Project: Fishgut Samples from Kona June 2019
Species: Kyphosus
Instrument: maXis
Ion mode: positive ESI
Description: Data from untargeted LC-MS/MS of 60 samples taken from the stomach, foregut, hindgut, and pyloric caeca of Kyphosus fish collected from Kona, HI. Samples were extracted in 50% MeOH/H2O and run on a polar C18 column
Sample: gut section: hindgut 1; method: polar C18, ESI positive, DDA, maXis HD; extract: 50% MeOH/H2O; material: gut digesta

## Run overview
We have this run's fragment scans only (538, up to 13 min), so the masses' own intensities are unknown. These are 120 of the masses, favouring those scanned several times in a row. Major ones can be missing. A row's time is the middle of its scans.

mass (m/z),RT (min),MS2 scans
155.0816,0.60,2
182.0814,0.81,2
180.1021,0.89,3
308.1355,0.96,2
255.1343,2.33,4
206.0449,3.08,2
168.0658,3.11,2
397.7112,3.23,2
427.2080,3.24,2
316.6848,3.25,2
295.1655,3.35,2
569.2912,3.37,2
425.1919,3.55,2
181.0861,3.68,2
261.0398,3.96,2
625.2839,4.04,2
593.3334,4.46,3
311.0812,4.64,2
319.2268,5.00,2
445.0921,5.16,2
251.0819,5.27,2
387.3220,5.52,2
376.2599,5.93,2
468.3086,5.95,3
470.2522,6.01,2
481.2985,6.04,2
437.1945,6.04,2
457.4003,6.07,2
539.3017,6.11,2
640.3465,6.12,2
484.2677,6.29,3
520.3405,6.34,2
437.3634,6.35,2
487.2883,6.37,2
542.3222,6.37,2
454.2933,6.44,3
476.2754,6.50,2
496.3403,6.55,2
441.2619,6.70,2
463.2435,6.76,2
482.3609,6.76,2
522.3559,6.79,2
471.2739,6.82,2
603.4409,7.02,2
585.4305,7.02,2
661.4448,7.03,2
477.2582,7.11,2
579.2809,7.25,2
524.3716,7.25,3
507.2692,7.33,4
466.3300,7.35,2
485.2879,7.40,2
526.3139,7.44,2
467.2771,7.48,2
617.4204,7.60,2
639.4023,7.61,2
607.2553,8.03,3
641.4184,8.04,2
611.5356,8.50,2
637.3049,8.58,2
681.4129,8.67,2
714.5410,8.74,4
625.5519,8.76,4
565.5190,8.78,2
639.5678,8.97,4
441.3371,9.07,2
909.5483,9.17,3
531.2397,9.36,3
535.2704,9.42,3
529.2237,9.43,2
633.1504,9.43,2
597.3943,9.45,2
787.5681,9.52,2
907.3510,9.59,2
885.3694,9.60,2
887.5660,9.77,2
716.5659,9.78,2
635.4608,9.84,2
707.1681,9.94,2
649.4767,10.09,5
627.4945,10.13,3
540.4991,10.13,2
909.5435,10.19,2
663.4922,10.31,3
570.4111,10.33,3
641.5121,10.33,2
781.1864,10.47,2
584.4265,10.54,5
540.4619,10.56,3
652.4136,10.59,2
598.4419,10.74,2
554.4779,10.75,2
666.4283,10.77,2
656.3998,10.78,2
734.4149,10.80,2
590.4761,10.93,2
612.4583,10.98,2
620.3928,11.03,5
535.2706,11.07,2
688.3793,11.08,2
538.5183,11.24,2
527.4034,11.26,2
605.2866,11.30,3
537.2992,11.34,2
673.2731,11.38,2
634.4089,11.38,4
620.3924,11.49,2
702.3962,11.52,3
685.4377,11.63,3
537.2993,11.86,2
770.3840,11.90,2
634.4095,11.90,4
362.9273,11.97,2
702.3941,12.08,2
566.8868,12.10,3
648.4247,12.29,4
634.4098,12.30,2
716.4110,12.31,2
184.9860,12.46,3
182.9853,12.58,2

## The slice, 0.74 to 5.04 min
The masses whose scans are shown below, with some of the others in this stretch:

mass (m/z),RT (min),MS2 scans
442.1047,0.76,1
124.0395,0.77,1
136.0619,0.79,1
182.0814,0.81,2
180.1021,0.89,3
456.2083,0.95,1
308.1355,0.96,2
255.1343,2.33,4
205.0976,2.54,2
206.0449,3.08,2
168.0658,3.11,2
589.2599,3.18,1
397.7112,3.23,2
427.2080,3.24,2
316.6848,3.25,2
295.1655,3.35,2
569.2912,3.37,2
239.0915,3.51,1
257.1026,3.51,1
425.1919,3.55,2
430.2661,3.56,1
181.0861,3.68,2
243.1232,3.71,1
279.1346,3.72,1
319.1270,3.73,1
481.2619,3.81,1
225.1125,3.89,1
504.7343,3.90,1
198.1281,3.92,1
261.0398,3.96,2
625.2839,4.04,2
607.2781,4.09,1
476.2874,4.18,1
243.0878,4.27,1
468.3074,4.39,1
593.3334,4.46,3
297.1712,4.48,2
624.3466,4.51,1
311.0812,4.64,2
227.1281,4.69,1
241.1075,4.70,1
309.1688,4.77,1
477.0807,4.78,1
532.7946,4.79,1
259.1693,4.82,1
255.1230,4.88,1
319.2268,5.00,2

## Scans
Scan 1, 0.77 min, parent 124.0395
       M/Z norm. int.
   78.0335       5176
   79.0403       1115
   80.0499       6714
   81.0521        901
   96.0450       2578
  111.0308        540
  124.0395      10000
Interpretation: Likely nicotinic acid, O=C(O)c1cccnc1 (C6H5NO2, [M+H]+). Likely class: Pyridines and derivatives.
Candidates for C6H5NO2 [M+H]+, with the chance of each:
nicotinic acid, O=C(O)c1cccnc1 0.89
not listed 0.11
Assigned peaks:
m/z 78.0335 C5H4N+ (CH2O2 lost)
m/z 80.0499 C5H6N+ (CO2 lost)
m/z 96.0450 C5H6NO+ (CO lost)
m/z 124.0395 C6H6NO2+ precursor

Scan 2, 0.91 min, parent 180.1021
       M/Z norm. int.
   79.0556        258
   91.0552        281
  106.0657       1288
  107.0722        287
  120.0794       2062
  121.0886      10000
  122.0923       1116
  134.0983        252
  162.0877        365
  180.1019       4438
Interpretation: Likely formula C10H13NO2 ([M+H]+, ion C10H14NO2+). Likely class: Pyridines and derivatives. A better scan would help confirm this.
Assigned peaks:
m/z 106.0657 C7H8N+ (C3H6O2 lost)
m/z 121.0886 C8H11N+•
m/z 180.1019 C10H14NO2+ precursor

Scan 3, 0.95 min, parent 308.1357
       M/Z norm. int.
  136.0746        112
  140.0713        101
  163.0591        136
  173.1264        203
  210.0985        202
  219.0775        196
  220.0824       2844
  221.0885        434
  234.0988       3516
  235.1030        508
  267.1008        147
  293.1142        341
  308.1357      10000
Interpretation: No confident formula. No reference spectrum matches.

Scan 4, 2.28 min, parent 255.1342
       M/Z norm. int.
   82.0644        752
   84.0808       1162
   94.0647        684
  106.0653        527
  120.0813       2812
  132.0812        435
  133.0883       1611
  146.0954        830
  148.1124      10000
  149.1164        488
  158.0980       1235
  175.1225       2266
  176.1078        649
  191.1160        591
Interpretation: Likely formula C12H18N2O4 ([M+H]+, ion C12H19N2O4+).
Assigned peaks:
m/z 82.0644 C5H8N+
m/z 84.0808 C5H10N+
m/z 94.0647 C6H8N+
m/z 106.0653 C7H8N+
m/z 120.0813 C8H10N+
m/z 132.0812 C9H10N+
m/z 133.0883 C9H11N+•
m/z 148.1124 C10H14N+
m/z 175.1225 C11H15N2+ (CH4O4 lost)
m/z 176.1078 C11H14NO+ (CH5NO3 lost)

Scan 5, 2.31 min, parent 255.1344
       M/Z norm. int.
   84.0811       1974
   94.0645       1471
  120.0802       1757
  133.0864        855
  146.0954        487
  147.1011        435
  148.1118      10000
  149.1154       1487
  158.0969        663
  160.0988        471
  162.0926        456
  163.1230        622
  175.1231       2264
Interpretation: Likely formula C12H18N2O4 ([M+H]+, ion C12H19N2O4+).
Assigned peaks:
m/z 84.0811 C5H10N+
m/z 94.0645 C6H8N+
m/z 120.0802 C8H10N+
m/z 133.0864 C6H13O3+
m/z 147.1011 C7H15O3+
m/z 148.1118 C10H14N+
m/z 158.0969 C11H12N+
m/z 163.1230 C10H15N2+ (C2H4O4 lost)
m/z 175.1231 C11H15N2+ (CH4O4 lost)

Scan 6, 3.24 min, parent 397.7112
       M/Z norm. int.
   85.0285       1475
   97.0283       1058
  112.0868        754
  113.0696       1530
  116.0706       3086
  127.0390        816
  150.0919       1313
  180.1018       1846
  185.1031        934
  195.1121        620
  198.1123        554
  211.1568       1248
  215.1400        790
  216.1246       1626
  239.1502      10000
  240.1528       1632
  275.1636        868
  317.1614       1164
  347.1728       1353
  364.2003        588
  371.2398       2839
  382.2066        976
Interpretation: Fragments with one fitting formula: 150.0919 C9H12NO+, 127.0390 C6H7O3+, 116.0706 C5H10NO2+, 112.0868 C5H10N3+, 97.0283 C5H5O2+, 85.0285 C4H5O2+. No confident formula. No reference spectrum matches.

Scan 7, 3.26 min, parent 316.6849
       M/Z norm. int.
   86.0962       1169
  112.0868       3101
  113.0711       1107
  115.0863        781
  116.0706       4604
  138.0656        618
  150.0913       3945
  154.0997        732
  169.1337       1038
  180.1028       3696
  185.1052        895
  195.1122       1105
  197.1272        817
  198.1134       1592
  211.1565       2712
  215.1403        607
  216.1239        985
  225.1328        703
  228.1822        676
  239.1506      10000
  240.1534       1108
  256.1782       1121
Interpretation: Fragments with one fitting formula: 116.0706 C5H10NO2+, 115.0863 C5H11N2O+, 113.0711 C5H9N2O+, 112.0868 C5H10N3+, 86.0962 C5H12N+. No confident formula. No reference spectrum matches.

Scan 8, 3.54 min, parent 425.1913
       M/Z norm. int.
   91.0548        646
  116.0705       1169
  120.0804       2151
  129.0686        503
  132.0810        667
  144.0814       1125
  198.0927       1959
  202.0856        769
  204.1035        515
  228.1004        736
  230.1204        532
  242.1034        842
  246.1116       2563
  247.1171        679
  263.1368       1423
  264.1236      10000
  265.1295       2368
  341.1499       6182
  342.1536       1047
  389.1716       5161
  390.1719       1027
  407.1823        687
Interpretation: Likely formula C20H28N2O8 ([M+H]+, ion C20H29N2O8+). Likely class: Carboxylic acids and derivatives.
Candidates for C20H28N2O8 [M+H]+, with the chance of each:
O=C(CNC(Cc1ccccc1)C(=O)N1CCCC1C(=O)O)C(O)C(O)C(O)CO (in silico) 0.19
O=C(O)C1CCCN1C(=O)C(Cc1ccccc1)NCC1(O)OC(CO)C(O)C1O (in silico) 0.04
not listed 0.77
Assigned peaks:
m/z 91.0548 C7H7+
m/z 116.0705 C5H10NO2+
m/z 120.0804 C8H10N+
m/z 132.0810 C9H10N+
m/z 144.0814 C10H10N+
m/z 202.0856 C12H12NO2+
m/z 242.1034 C11H16NO5+
m/z 246.1116 C14H16NO3+
m/z 264.1236 C14H18NO4+
m/z 341.1499 C19H21N2O4+
m/z 389.1716 C20H25N2O6+ (2 H2O lost)
m/z 407.1823 C20H27N2O7+ (H2O lost)

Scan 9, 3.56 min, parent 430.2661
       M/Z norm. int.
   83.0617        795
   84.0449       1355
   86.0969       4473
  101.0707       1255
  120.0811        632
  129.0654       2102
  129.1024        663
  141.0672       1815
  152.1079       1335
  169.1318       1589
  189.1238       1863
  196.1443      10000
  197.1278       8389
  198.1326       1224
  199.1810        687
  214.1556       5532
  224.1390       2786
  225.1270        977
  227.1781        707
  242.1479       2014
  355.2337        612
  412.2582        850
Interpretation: Likely formula C19H35N5O6 ([M+H]+, ion C19H36N5O6+).
Candidates for C19H35N5O6 [M+H]+, with the chance of each:
CC(C)CC(NC(=O)C(N)CCC(N)=O)C(=O)NC(CC(C)C)C(=O)NCC(=O)O 0.15
not listed 0.85
Assigned peaks:
m/z 84.0449 C4H6NO+
m/z 86.0969 C5H12N+
m/z 101.0707 C4H9N2O+
m/z 120.0811 C8H10N+
m/z 129.0654 C5H9N2O2+
m/z 129.1024 C6H13N2O+
m/z 152.1079 C9H14NO+
m/z 189.1238 C8H17N2O3+
m/z 196.1443 C10H18N3O+
m/z 197.1278 C10H17N2O2+
m/z 199.1810 C11H23N2O+
m/z 214.1556 C10H20N3O2+
m/z 224.1390 C11H18N3O2+
m/z 225.1270 C16H17O+
m/z 355.2337 C17H31N4O4+ (C2H5NO2 lost)

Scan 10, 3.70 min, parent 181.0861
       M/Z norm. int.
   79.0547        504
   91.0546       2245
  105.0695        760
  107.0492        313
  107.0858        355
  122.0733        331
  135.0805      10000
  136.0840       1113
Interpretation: Composition C10H13O3+; not identified further.
Assigned peaks:
m/z 79.0547 C6H7+
m/z 91.0546 C7H7+ (C3H6O3 lost)
m/z 105.0695 C8H9+ (C2H4O3 lost)
m/z 135.0805 C9H11O+ (CH2O2 lost)

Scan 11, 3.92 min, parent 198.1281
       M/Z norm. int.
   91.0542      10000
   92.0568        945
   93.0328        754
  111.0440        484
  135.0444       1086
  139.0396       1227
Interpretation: Composition C14H16N+; not identified further.
Assigned peaks:
m/z 91.0542 C7H7+

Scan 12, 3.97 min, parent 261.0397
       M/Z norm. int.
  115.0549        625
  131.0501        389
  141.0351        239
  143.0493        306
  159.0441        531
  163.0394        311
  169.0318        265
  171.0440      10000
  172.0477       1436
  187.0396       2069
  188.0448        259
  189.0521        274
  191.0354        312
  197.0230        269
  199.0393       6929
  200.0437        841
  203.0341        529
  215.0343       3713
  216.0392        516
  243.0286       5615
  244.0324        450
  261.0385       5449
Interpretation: Likely formula C13H8O6 ([M+H]+, ion C13H9O6+).
Candidates for C13H8O6 [M+H]+, with the chance of each:
Urolithin D, O=c1oc2c(O)c(O)ccc2c2cc(O)c(O)cc12 0.36
6-(2-carboxyethenyl)-4-oxochromene-2-carboxylic acid, O=C(O)C=Cc1ccc2oc(C(=O)O)cc(=O)c2c1 0.03
not listed 0.61
Assigned peaks:
m/z 115.0549 C9H7+
m/z 159.0441 C10H7O2+
m/z 171.0440 C11H7O2+ (C2H2O4 lost)
m/z 187.0396 C11H7O3+ (C2H2O3 lost)
m/z 199.0393 C12H7O3+ (CH2O3 lost)
m/z 203.0341 C11H7O4+ (C2H2O2 lost)
m/z 215.0343 C12H7O4+ (CH2O2 lost)
m/z 243.0286 C13H7O5+ (H2O lost)
m/z 261.0385 C13H9O6+ precursor

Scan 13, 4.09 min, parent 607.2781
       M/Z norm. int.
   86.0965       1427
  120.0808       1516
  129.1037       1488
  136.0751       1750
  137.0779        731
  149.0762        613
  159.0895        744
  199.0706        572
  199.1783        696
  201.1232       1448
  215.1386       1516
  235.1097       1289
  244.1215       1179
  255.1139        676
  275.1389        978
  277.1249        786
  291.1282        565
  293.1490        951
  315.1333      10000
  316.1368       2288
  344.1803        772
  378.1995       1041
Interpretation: Best ion formula, uncertain: C27H44N4NaO8S+. This ion alone may not settle the call.
Assigned peaks:
m/z 86.0965 C5H12N+
m/z 120.0808 C8H10N+
m/z 136.0751 C8H10NO+
m/z 159.0895 C8H12N2Na+
m/z 199.0706 C8H11N2O4+
m/z 201.1232 C9H17N2O3+
m/z 215.1386 C10H19N2O3+
m/z 235.1097 C15H16NaO+
m/z 275.1389 C15H19N2O3+
m/z 293.1490 C15H21N2O4+
m/z 378.1995 C17H29N3NaO5+

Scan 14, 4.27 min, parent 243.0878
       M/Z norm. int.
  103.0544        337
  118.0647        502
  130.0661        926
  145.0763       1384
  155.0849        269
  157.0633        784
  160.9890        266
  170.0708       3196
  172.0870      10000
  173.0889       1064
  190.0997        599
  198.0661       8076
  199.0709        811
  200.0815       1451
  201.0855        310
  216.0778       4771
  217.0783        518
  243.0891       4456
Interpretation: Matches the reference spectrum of lumichrome. Formula C12H10N4O2, ion [M+H]+, structure Cc1cc2nc3nc(O)nc(O)c3nc2cc1C. Compound class: Organoheterocyclic compounds > Pteridines and derivatives.
Assigned peaks:
m/z 103.0544 C8H7+
m/z 118.0647 C8H8N+
m/z 130.0661 C9H8N+
m/z 145.0763 C9H9N2+ (C3H2N2O2 lost)
m/z 170.0708 C10H8N3+ (C2H3NO2 lost)
m/z 172.0870 C10H10N3+ (C2HNO2 lost)
m/z 198.0661 C11H8N3O+ (CH3NO lost)
m/z 200.0815 C11H10N3O+ (HNCO lost)
m/z 216.0778 C11H10N3O2+ (HCN lost)
m/z 243.0891 C12H11N4O2+ precursor

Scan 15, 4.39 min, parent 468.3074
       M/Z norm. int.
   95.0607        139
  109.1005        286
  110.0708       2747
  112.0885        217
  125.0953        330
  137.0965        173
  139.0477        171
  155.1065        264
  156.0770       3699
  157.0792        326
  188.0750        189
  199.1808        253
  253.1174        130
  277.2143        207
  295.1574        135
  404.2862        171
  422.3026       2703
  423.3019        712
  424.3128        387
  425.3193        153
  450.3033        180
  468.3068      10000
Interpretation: Likely formula C24H41N3O6 ([M+H]+, ion C24H42N3O6+).
Assigned peaks:
m/z 109.1005 C8H13+
m/z 110.0708 C5H8N3+
m/z 125.0953 C8H13O+
m/z 137.0965 C9H13O+
m/z 155.1065 C9H15O2+
m/z 156.0770 C6H10N3O2+
m/z 199.1808 C11H23N2O+
m/z 422.3026 C23H40N3O4+ (CH2O2 lost)
m/z 468.3068 C24H42N3O6+ precursor

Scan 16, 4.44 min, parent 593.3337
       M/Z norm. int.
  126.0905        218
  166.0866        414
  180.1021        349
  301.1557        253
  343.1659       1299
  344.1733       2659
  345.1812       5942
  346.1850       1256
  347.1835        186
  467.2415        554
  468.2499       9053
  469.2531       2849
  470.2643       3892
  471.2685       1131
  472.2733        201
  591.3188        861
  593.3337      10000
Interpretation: [M+H]+ of C33H44N4O6; best candidate, uncertain: Urobilinogen, CCC1=C(C)C(Cc2[nH]c(Cc3[nH]c(CC4NC(=O)C(C)=C4CC)c(C)c3CCC(=O)O)c(CCC(=O)O)c2C)NC1=O. Likely class: Tetrapyrroles and derivatives.
Candidates for C33H44N4O6 [M+H]+, with the chance of each:
Urobilinogen, CCC1=C(C)C(Cc2[nH]c(Cc3[nH]c(CC4NC(=O)C(C)=C4CC)c(C)c3CCC(=O)O)c(CCC(=O)O)c2C)NC1=O 0.59
CCC=C(C)C(Cc1[nH]c(C=C2N=C(CC3NC(=O)C(C)=C3CC)C(C)=C2CCC(=O)O)c(CCC(=O)O)c1C)NC=O 0.04
CCC1=C(C)C(Cc2[nH]c(Cc3[nH]c(CC4NC(=O)C(CC)=C4C)c(C)c3CCC(=O)O)c(CCC(=O)O)c2C)NC1=O 0.04
not listed 0.33
Assigned peaks:
m/z 166.0866 C9H12NO2+
m/z 343.1659 C19H23N2O4+
m/z 344.1733 C19H24N2O4+•
m/z 345.1812 C19H25N2O4+
m/z 468.2499 C26H34N3O5+
m/z 470.2643 C26H36N3O5+
m/z 593.3337 C33H45N4O6+ precursor

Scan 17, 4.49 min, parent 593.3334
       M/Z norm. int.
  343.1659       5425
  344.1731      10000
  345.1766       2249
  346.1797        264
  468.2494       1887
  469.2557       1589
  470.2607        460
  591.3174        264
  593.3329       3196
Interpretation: Likely formula C33H44N4O6 ([M+H]+, ion C33H45N4O6+). Likely class: Tetrapyrroles and derivatives.
Candidates for C33H44N4O6 [M+H]+, with the chance of each:
CCC1=C(C)C(Cc2[nH]c(C=C3N=C(CC4NC(=O)C(C)C4CC)C(C)=C3CCC(=O)O)c(CCC(=O)O)c2C)NC1=O (in silico) 0.16
not listed 0.84
Assigned peaks:
m/z 343.1659 C19H23N2O4+
m/z 344.1731 C19H24N2O4+•
m/z 468.2494 C26H34N3O5+
m/z 469.2557 C26H35N3O5+•
m/z 593.3329 C33H45N4O6+ precursor

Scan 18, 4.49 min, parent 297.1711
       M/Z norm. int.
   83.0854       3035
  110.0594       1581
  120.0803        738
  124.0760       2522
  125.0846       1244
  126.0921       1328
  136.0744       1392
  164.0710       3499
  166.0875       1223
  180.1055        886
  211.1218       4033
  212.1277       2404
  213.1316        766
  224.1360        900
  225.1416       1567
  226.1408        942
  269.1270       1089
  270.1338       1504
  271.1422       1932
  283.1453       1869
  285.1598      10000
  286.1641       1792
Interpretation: Fragments with one fitting formula: 124.0760 C7H10NO+, 120.0803 C8H10N+, 83.0854 C6H11+. No confident formula. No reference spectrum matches.

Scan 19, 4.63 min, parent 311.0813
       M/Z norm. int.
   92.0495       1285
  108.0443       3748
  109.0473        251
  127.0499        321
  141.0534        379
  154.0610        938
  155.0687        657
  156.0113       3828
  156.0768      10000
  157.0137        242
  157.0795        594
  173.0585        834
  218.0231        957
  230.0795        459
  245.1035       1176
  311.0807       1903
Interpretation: Likely Sulfadimethoxine, COc1cc(NS(=O)(=O)c2ccc(N)cc2)nc(OC)n1 (C12H14N4O4S, [M+H]+). Likely class: Benzene and substituted derivatives.
Candidates for C12H14N4O4S [M+H]+, with the chance of each:
Sulfadimethoxine, COc1cc(NS(=O)(=O)c2ccc(N)cc2)nc(OC)n1 0.79
sulphamoprine, COc1cc(OC)nc(NS(=O)(=O)c2ccc(N)cc2)n1 0.09
Sulfadoxine, COc1ncnc(NS(=O)(=O)c2ccc(N)cc2)c1OC 0.05
not listed 0.07
Assigned peaks:
m/z 92.0495 C6H6N+ (piece *c1ccc(N)cc1)
m/z 108.0443 C6H6NO+
m/z 154.0610 C6H8N3O2+ (piece *Nc1cc(OC)nc(OC)n1)
m/z 156.0113 C6H6NO2S+ (piece *S(=O)(=O)c1ccc(N)cc1)
m/z 156.0768 C6H10N3O2+ (piece *Nc1cc(OC)nc(OC)n1)
m/z 218.0231 C6H8N3O4S+ (piece *S(=O)(=O)Nc1cc(OC)nc(OC)n1)
m/z 245.1035 C12H13N4O2+ (H2O2S lost)
m/z 311.0807 C12H15N4O4S+ precursor

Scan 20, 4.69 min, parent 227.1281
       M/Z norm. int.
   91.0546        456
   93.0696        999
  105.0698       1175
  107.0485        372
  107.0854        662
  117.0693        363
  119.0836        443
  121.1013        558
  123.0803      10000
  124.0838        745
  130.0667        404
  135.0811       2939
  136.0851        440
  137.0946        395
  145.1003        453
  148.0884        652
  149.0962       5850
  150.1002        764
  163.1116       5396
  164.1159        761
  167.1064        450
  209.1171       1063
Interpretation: Likely formula C12H18O4 ([M+H]+, ion C12H19O4+).
Candidates for C12H18O4 [M+H]+, with the chance of each:
12-hydroxyjasmonic acid, O=C(O)CC1CCC(=O)C1CC=CCCO 0.10
Cc1c(CCC(=O)O)oc(CC(C)O)c1C (in silico) 0.03
not listed 0.87
Assigned peaks:
m/z 91.0546 C7H7+
m/z 93.0696 C7H9+
m/z 105.0698 C8H9+
m/z 107.0854 C8H11+
m/z 121.1013 C9H13+
m/z 123.0803 C8H11O+
m/z 135.0811 C9H11O+ (C3H8O3 lost)
m/z 145.1003 C11H13+
m/z 149.0962 C10H13O+ (C2H6O3 lost)
m/z 163.1116 C11H15O+ (CH2O2 + H2O lost)
m/z 167.1064 C10H15O2+ (C2H4O2 lost)
m/z 209.1171 C12H17O3+ (H2O lost)

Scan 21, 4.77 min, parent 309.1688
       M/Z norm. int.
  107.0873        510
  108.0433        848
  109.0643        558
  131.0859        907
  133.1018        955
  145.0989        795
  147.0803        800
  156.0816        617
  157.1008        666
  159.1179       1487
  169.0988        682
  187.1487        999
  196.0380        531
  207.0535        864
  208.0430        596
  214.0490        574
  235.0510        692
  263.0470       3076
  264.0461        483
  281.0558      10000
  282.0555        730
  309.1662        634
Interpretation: Best ion formula, uncertain: C17H25O5+. A better scan would help confirm this. Much of the strong signal is not assigned to this ion.

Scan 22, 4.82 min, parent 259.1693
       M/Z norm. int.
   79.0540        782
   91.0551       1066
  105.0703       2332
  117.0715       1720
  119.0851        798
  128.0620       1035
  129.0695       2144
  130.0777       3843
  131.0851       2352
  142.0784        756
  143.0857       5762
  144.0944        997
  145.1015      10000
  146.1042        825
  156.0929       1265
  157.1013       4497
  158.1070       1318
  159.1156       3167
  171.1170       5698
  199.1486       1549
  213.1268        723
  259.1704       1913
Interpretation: Composition C17H23O2+; not identified further.
Assigned peaks:
m/z 79.0540 C6H7+
m/z 91.0551 C7H7+
m/z 105.0703 C8H9+
m/z 119.0851 C9H11+
m/z 128.0620 C10H8+•
m/z 129.0695 C10H9+
m/z 130.0777 C10H10+•
m/z 131.0851 C10H11+
m/z 143.0857 C11H11+
m/z 145.1015 C11H13+
m/z 156.0929 C12H12+•
m/z 157.1013 C12H13+
m/z 171.1170 C13H15+ (C4H8O2 lost)
m/z 199.1486 C15H19+ (C2H4O2 lost)
m/z 213.1268 C15H17O+ (C2H6O lost)
m/z 259.1704 C17H23O2+ precursor

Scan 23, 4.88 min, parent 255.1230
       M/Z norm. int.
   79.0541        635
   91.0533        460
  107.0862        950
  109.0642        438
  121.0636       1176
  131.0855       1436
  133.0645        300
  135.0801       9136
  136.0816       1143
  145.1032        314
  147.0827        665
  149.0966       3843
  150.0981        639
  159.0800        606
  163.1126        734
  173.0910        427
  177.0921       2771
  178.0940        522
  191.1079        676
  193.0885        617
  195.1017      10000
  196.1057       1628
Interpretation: Likely formula C13H18O5 ([M+H]+, ion C13H19O5+).
Candidates for C13H18O5 [M+H]+, with the chance of each:
3,4-dimethyl-5-carboxyethyl-2-furanbutanoic acid, Cc1c(CCCC(=O)O)oc(CCC(=O)O)c1C 0.26
4-methyl-5-carboxyethyl-2-furanpentanoic acid, Cc1cc(CCCCC(=O)O)oc1CCC(=O)O 0.11
CC1CCC2CC(=O)OC3OC4CCC1C23OO4 0.09
CC12CCC3CCCC4CC(=O)OC(O1)C34OO2 0.05
CC12OCCC3(CCCC4CC(=O)OCC43O1)O2 0.04
not listed 0.45
Assigned peaks:
m/z 79.0541 C6H7+
m/z 91.0533 C7H7+
m/z 107.0862 C8H11+
m/z 109.0642 C7H9O+
m/z 131.0855 C10H11+
m/z 135.0801 C9H11O+
m/z 149.0966 C10H13O+
m/z 159.0800 C11H11O+
m/z 163.1126 C11H15O+ (C2H4O4 lost)
m/z 195.1017 C11H15O3+ (C2H4O2 lost)

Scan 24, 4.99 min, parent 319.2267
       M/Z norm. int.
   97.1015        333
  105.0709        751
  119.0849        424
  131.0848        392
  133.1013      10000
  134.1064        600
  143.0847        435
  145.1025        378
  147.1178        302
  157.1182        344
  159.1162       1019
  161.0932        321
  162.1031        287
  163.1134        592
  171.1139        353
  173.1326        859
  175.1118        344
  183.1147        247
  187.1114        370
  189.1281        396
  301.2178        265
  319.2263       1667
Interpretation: Composition C20H31O3+; not identified further.
Assigned peaks:
m/z 105.0709 C8H9+
m/z 119.0849 C9H11+
m/z 133.1013 C10H13+
m/z 143.0847 C11H11+
m/z 159.1162 C12H15+
m/z 173.1326 C13H17+
m/z 319.2263 C20H31O3+ precursor

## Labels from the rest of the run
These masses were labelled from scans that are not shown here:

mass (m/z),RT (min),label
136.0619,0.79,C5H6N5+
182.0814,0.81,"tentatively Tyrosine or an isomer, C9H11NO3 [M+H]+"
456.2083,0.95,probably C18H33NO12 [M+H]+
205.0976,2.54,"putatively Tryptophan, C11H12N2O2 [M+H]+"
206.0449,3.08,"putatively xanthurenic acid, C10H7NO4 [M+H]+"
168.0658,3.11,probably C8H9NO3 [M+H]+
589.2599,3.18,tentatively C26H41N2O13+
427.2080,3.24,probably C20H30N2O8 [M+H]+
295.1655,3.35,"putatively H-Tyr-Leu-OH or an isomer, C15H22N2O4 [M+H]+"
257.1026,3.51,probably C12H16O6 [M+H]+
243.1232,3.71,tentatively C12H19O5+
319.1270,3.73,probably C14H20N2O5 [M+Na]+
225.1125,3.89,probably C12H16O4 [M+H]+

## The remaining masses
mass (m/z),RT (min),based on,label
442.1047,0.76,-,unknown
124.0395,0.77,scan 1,"likely nicotinic acid, C6H5NO2 [M+H]+"
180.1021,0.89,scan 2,probably C10H13NO2 [M+H]+
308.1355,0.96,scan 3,unknown
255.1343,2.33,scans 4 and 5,probably C12H18N2O4 [M+H]+
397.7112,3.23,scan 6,unknown
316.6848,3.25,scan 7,unknown
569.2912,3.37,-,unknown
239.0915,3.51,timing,probably [M+H-H2O]+ of the molecule that gives 257.1026 (C12H16O6)
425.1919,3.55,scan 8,probably C20H28N2O8 [M+H]+
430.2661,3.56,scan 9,probably C19H35N5O6 [M+H]+
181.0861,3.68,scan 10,C10H13O3+
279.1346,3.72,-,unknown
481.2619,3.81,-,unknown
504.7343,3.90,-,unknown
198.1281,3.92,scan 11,C14H16N+
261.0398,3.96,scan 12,probably C13H8O6 [M+H]+
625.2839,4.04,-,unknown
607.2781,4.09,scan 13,tentatively C27H44N4NaO8S+
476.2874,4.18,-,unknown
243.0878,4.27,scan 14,"putatively lumichrome, C12H10N4O2 [M+H]+"
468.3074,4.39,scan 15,probably C24H41N3O6 [M+H]+
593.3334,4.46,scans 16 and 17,"tentatively Urobilinogen, C33H44N4O6 [M+H]+"
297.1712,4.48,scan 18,unknown
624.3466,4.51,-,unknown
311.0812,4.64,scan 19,"likely Sulfadimethoxine, C12H14N4O4S [M+H]+, often an added standard"
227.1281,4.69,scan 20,probably C12H18O4 [M+H]+
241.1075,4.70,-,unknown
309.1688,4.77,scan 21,tentatively C17H25O5+ (the spectrum may be mixed)
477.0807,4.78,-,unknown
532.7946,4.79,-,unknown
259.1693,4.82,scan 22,C17H23O2+
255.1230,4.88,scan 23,probably C13H18O5 [M+H]+
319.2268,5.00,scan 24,C20H31O3+

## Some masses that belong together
- At 3.51 min, 2 masses probably come from one molecule, C12H16O6: 257.1026 [M+H]+ and 239.0915 [M+H-H2O]+.